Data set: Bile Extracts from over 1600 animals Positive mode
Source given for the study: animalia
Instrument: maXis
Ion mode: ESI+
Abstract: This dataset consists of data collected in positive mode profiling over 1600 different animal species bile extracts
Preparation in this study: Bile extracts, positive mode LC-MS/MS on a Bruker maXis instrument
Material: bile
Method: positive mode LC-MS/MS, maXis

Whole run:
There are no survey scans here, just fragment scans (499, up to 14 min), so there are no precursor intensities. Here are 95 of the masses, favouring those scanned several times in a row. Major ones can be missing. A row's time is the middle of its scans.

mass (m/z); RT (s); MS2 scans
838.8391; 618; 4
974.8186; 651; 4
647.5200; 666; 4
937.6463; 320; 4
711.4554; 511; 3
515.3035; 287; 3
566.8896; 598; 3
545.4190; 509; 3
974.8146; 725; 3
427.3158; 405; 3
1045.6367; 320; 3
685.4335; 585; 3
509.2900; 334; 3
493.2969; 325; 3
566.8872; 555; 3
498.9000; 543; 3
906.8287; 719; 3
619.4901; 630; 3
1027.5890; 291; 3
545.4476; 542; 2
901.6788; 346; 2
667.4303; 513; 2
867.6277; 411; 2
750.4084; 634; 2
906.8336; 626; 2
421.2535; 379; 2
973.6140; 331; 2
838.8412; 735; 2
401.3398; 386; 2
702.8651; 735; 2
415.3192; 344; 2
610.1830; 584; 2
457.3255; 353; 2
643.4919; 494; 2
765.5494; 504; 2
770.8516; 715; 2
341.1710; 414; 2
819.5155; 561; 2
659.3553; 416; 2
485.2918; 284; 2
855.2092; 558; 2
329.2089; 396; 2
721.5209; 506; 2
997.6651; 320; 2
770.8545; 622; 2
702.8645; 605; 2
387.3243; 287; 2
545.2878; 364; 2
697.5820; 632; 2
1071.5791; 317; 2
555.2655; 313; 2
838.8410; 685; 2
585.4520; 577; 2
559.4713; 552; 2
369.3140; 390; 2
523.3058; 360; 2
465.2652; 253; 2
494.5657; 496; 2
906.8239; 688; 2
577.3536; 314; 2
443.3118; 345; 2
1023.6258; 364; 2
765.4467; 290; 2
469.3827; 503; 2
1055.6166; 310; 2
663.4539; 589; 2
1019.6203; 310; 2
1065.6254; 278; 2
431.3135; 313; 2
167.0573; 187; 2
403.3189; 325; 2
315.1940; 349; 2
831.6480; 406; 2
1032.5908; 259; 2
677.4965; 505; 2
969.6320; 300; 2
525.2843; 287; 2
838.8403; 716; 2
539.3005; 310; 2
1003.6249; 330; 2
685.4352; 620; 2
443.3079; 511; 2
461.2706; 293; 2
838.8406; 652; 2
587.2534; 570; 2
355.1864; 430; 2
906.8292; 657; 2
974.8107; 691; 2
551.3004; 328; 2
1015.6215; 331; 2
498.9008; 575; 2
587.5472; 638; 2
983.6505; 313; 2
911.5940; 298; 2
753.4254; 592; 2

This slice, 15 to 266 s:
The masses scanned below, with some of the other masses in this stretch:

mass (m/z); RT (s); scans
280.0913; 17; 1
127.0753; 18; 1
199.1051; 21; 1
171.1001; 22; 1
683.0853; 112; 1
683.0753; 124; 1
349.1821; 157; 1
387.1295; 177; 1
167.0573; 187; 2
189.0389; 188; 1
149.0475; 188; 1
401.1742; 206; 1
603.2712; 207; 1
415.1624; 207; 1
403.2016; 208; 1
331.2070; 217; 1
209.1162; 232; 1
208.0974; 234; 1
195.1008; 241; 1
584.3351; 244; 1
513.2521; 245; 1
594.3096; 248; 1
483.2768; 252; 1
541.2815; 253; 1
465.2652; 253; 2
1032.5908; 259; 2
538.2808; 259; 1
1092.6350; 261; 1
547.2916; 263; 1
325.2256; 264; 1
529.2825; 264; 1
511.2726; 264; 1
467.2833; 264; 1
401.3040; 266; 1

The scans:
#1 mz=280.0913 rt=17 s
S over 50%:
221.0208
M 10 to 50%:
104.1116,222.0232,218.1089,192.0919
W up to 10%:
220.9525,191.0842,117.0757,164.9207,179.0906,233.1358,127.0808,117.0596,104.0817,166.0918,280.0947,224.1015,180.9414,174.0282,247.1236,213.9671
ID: [M+Na]+ of C8H20NO6P; best candidate, uncertain: Glycero-3-phosphocholine, C[N+](C)(C)CCOP(=O)([O-])OCC(O)CO. Some main peaks are unassigned, so the spectrum may be mixed.

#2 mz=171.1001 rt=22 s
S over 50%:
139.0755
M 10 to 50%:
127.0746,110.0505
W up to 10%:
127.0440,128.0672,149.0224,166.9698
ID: Ion formula C5H11N6O+; adduct and structure open. A better scan would help confirm this. Some main peaks are unassigned, so the spectrum may be mixed.

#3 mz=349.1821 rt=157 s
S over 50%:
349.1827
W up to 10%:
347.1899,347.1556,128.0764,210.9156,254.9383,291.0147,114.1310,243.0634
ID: Ion formula C14H30NaO8+; adduct and structure open. This ion alone may not settle the call.

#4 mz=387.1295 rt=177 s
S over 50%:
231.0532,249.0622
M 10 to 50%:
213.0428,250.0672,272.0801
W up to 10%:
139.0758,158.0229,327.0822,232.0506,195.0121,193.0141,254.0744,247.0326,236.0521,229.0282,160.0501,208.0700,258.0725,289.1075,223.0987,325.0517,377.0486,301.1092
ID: Candidate ion formulas, none certain: C18H19N4O6+ 0.21.

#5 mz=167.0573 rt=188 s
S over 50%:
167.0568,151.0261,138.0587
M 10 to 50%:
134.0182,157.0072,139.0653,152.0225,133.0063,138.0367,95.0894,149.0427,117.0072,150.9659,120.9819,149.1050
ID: Tentative composition C6H7N4O2+. A better scan would help confirm this. Some main peaks are unassigned, so the spectrum may be mixed.

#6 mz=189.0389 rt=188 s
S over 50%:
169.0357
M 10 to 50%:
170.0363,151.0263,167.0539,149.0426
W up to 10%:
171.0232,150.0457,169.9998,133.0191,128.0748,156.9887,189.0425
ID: Tentative composition C6H6N4NaO2+. This ion alone may not settle the call. Some main peaks are unassigned, so the spectrum may be mixed.

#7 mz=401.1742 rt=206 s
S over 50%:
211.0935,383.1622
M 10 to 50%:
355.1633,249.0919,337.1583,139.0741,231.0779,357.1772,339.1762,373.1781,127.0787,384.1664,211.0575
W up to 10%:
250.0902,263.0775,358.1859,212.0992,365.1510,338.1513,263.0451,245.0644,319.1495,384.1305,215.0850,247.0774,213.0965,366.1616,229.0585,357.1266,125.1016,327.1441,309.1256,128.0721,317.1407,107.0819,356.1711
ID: Losses from the precursor: H2O to 383.1622, CO to 373.1781, CH2O2 + H2O to 337.1583.

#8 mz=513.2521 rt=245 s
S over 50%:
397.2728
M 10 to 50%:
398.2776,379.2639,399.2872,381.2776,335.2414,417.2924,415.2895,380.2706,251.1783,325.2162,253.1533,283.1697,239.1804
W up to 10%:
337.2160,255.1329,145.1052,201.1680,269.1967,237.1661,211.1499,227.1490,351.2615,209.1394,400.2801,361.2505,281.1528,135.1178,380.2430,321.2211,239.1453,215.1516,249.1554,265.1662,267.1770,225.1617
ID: Tentative composition C26H41O8S+. This ion alone may not settle the call. Confidence 0.80.
Assigned peaks: 397.2728 C23H41O3S+; 379.2639 C23H39O2S+; 281.1528 C19H21O2+; 267.1770 C16H27OS+; 265.1662 C12H25O6+; 251.1783 C19H23+; 239.1453 C14H23OS+; 237.1661 C15H25S+; 225.1617 C17H21+; 209.1394 C9H21O5+; 201.1680 C12H25S+; 145.1052 C8H17S+; 135.1178 C10H15+

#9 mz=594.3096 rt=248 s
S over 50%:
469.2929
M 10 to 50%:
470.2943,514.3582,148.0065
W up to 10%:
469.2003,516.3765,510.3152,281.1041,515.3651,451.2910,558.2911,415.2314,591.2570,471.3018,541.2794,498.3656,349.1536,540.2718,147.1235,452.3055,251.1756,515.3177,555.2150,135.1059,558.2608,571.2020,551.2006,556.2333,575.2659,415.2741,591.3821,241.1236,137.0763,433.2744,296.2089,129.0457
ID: Likely formula C29H49NO8S ([M+Na]+, ion C29H49NNaO8S+). Confidence 0.85. Class: Steroids and steroid derivatives. A better scan would help confirm this.
Assigned peaks: 452.3055 C22H46NO6S+; 148.0065 C4H6NO3S+

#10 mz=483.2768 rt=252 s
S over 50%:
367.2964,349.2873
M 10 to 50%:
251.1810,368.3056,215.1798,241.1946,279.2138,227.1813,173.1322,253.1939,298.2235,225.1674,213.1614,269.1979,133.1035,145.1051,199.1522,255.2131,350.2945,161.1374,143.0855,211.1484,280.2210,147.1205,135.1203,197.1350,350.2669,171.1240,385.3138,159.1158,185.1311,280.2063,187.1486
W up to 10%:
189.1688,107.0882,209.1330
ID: Ion formula C26H43O6S+; adduct and structure open. Confidence 0.96. Class: Steroids and steroid derivatives.
Assigned peaks: 255.2131 C16H31S+; 253.1939 C19H25+; 241.1946 C18H25+; 227.1813 C14H27S+; 225.1674 C14H25S+; 215.1798 C16H23+; 213.1614 C16H21+; 211.1484 C16H19+; 209.1330 C16H17+; 199.1522 C12H23S+; 197.1350 C12H21S+; 187.1486 C14H19+; 185.1311 C14H17+; 173.1322 C13H17+; 159.1158 C12H15+; 147.1205 C8H19S+; 145.1051 C8H17S+; 143.0855 C11H11+; 133.1035 C7H17S+

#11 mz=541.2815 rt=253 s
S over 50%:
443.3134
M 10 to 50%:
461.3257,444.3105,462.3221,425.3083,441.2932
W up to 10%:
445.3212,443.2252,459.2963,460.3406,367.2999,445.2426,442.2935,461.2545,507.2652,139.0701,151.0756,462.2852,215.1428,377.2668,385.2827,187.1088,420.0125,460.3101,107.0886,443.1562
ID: Tentative composition C26H46NaO8S+. Confidence 0.58. Class: Steroids and steroid derivatives.
Assigned peaks: 461.3257 C26H46NaO5+; 445.2426 C26H37O4S+; 443.3134 C26H44NaO4+; 151.0756 C9H11O2+

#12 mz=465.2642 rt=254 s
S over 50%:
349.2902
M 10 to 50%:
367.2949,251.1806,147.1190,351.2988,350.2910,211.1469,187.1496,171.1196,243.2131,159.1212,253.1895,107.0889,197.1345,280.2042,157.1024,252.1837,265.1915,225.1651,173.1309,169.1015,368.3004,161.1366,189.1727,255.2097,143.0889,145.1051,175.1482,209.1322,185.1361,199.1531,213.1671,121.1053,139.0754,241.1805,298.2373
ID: Tentative composition C26H41O5S+. A better scan would help confirm this. Confidence 0.70.
Assigned peaks: 349.2902 C23H41S+; 255.2097 C19H27+; 243.2131 C15H31S+; 241.1805 C14H25O3+; 213.1671 C13H25S+; 211.1469 C16H19+; 209.1322 C16H17+; 199.1531 C12H23S+; 197.1345 C12H21S+; 185.1361 C11H21S+; 175.1482 C13H19+; 173.1309 C13H17+; 171.1196 C10H19S+; 169.1015 C13H13+; 161.1366 C9H21S+; 159.1212 C9H19S+; 157.1024 C12H13+; 147.1190 C8H19S+; 145.1051 C8H17S+; 143.0889 C8H15S+; 139.0754 C8H11O2+

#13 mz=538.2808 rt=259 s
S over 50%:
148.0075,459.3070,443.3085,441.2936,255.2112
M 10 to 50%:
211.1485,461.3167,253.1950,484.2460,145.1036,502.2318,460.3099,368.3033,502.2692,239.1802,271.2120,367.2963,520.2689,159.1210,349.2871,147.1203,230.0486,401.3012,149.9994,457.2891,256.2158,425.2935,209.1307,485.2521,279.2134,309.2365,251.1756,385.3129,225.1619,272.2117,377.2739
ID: Likely formula C26H45NO7S ([M+Na]+, ion C26H45NNaO7S+). Confidence 0.92. Class: Steroids and steroid derivatives. A better scan would help confirm this.
Assigned peaks: 520.2689 C26H43NNaO6S+; 459.3070 C26H44NaO5+; 457.2891 C26H42NaO5+; 443.3085 C26H44NaO4+; 441.2936 C26H42NaO4+; 401.3012 C24H42NaO3+; 385.3129 C23H45O2S+; 309.2365 C17H34NaO3+; 255.2112 C19H27+; 230.0486 C9H12NO4S+; 159.1210 C9H19S+; 148.0075 C4H6NO3S+; 147.1203 C8H19S+; 145.1036 C8H17S+
Candidates for C26H45NO7S [M+Na]+, with the chance of each: 0.07 CC(CCC(=O)NCCS(=O)(=O)O)C1CCC2C3(O)CCC4CC(O)CCC4(C)C3CC(O)C12C; 0.06 Taurocholic acid, CC(CCC(=O)NCCS(=O)(=O)O)C1CCC2C3C(O)CC4CC(O)CCC4(C)C3CC(O)C12C; 0.04 CC(CC(=O)NCCS(=O)(=O)O)CC1CCC2C3C(O)CC4CC(O)CCC4(C)C3CC(O)C12C; 0.83 not listed

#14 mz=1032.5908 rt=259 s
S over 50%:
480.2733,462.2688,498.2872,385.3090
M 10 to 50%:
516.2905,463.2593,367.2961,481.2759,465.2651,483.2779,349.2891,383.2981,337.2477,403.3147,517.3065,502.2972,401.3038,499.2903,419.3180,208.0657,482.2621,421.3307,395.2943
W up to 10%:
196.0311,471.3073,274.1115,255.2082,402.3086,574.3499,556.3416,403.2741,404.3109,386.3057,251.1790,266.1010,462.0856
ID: Ion formula C52H91N2O14S2+; adduct and structure open. The selected precursor is its M+1 isotope peak. Confidence 0.97.

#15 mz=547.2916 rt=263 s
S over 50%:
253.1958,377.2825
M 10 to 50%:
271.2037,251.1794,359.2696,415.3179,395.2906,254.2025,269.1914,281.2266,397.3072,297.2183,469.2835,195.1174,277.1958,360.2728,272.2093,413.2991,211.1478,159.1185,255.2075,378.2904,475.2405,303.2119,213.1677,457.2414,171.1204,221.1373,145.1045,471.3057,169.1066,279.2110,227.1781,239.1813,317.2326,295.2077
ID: Tentative composition C27H47O9S+. This ion alone may not settle the call. Confidence 0.74.
Assigned peaks: 317.2326 C17H33O5+; 303.2119 C20H31S+; 297.2183 C21H29O+; 271.2037 C19H27O+; 251.1794 C19H23+; 227.1781 C17H23+; 213.1677 C13H25S+; 211.1478 C16H19+; 195.1174 C15H15+; 171.1204 C10H19S+; 159.1185 C9H19S+; 145.1045 C8H17S+

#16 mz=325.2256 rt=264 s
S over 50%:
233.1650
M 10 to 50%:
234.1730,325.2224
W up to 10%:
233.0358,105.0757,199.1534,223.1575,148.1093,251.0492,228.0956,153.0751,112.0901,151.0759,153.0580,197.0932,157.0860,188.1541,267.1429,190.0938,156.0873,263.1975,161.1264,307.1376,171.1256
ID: [M]+ of C21H29N2O, probably Denatonium, CC[N+](CC)(CC(=O)Nc1c(C)cccc1C)Cc1ccccc1. Confidence 0.79.
Assigned peaks: 233.1650 C14H21N2O+
Candidates for C21H29N2O [M]+, with the chance of each: 0.79 Denatonium, CC[N+](CC)(CC(=O)Nc1c(C)cccc1C)Cc1ccccc1; 0.21 not listed

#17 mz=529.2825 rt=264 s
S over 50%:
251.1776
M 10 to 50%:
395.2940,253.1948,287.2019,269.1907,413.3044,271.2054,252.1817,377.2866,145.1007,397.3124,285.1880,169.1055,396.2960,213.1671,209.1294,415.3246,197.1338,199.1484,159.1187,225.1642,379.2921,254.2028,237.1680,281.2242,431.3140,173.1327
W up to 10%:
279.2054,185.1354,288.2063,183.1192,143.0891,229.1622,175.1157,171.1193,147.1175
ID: Ion formula C27H45O8S+; adduct and structure open. A better scan would help confirm this. Confidence 0.96.
Assigned peaks: 431.3140 C27H43O4+; 413.3044 C24H45O3S+; 397.3124 C24H45O2S+; 395.2940 C24H43O2S+; 285.1880 C16H29O2S+; 281.2242 C21H29+; 271.2054 C19H27O+; 253.1948 C19H25+; 251.1776 C19H23+; 229.1622 C13H25OS+; 225.1642 C17H21+; 213.1671 C13H25S+; 199.1484 C15H19+; 185.1354 C11H21S+; 183.1192 C11H19S+; 175.1157 C9H19OS+; 173.1327 C13H17+; 171.1193 C10H19S+; 169.1055 C10H17S+; 159.1187 C9H19S+; 147.1175 C11H15+; 145.1007 C11H13+; 143.0891 C8H15S+

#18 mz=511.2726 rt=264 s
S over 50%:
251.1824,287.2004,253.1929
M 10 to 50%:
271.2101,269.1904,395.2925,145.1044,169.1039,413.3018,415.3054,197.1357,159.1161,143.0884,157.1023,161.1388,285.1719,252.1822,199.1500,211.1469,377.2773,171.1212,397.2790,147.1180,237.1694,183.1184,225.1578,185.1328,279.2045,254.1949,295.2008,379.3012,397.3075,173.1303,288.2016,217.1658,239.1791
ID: Fragments with one fitting formula: 161.1388 C6H17N4O+.

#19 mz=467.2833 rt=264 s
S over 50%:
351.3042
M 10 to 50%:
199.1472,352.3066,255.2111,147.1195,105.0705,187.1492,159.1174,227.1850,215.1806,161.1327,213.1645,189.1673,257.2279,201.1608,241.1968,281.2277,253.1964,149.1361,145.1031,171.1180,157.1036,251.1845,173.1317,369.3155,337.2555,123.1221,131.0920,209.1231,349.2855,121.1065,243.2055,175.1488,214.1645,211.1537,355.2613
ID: Likely formula C26H46O7S ([M+H-2H2O]+, ion C26H43O5S+). Confidence 0.79.
Assigned peaks: 369.3155 C26H41O+; 355.2613 C24H35O2+; 351.3042 C23H43S+; 337.2555 C21H37OS+; 255.2111 C19H27+; 213.1645 C16H21+; 199.1472 C15H19+; 189.1673 C11H25S+; 187.1492 C14H19+; 175.1488 C13H19+; 173.1317 C13H17+; 171.1180 C13H15+; 161.1327 C12H17+; 159.1174 C12H15+; 157.1036 C9H17S+; 147.1195 C8H19S+; 145.1031 C8H17S+; 105.0705 C8H9+

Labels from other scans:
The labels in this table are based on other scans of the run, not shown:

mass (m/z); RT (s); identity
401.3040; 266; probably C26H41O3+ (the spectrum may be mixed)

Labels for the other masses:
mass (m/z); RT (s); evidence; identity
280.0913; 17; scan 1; tentatively Glycero-3-phosphocholine, C8H20NO6P [M+Na]+ (the spectrum may be mixed)
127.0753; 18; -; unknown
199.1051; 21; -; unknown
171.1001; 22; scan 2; probably C5H11N6O+ (the spectrum may be mixed)
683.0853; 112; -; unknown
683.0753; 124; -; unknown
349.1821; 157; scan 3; probably C14H30NaO8+
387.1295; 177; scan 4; unknown
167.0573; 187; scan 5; tentatively C6H7N4O2+ (the spectrum may be mixed)
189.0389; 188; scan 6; tentatively C6H6N4NaO2+ (the spectrum may be mixed)
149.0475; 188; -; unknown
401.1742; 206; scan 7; unknown
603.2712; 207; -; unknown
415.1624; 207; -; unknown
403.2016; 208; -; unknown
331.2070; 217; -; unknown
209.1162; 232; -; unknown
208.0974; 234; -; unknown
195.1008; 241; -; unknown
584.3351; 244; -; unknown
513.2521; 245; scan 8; tentatively C26H41O8S+
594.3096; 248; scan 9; probably C29H49NO8S [M+Na]+
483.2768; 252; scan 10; C26H43O6S+
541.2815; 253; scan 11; tentatively C26H46NaO8S+
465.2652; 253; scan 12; tentatively C26H41O5S+
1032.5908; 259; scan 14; perhaps an isotope peak of C52H91N2O14S2+
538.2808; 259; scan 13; probably C26H45NO7S [M+Na]+
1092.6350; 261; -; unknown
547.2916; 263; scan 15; tentatively C27H47O9S+
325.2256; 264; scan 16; likely Denatonium, C21H29N2O [M]+, usually a lab contaminant
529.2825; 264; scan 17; probably C27H45O8S+
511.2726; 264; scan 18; unknown
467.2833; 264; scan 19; probably C26H46O7S [M+H-2H2O]+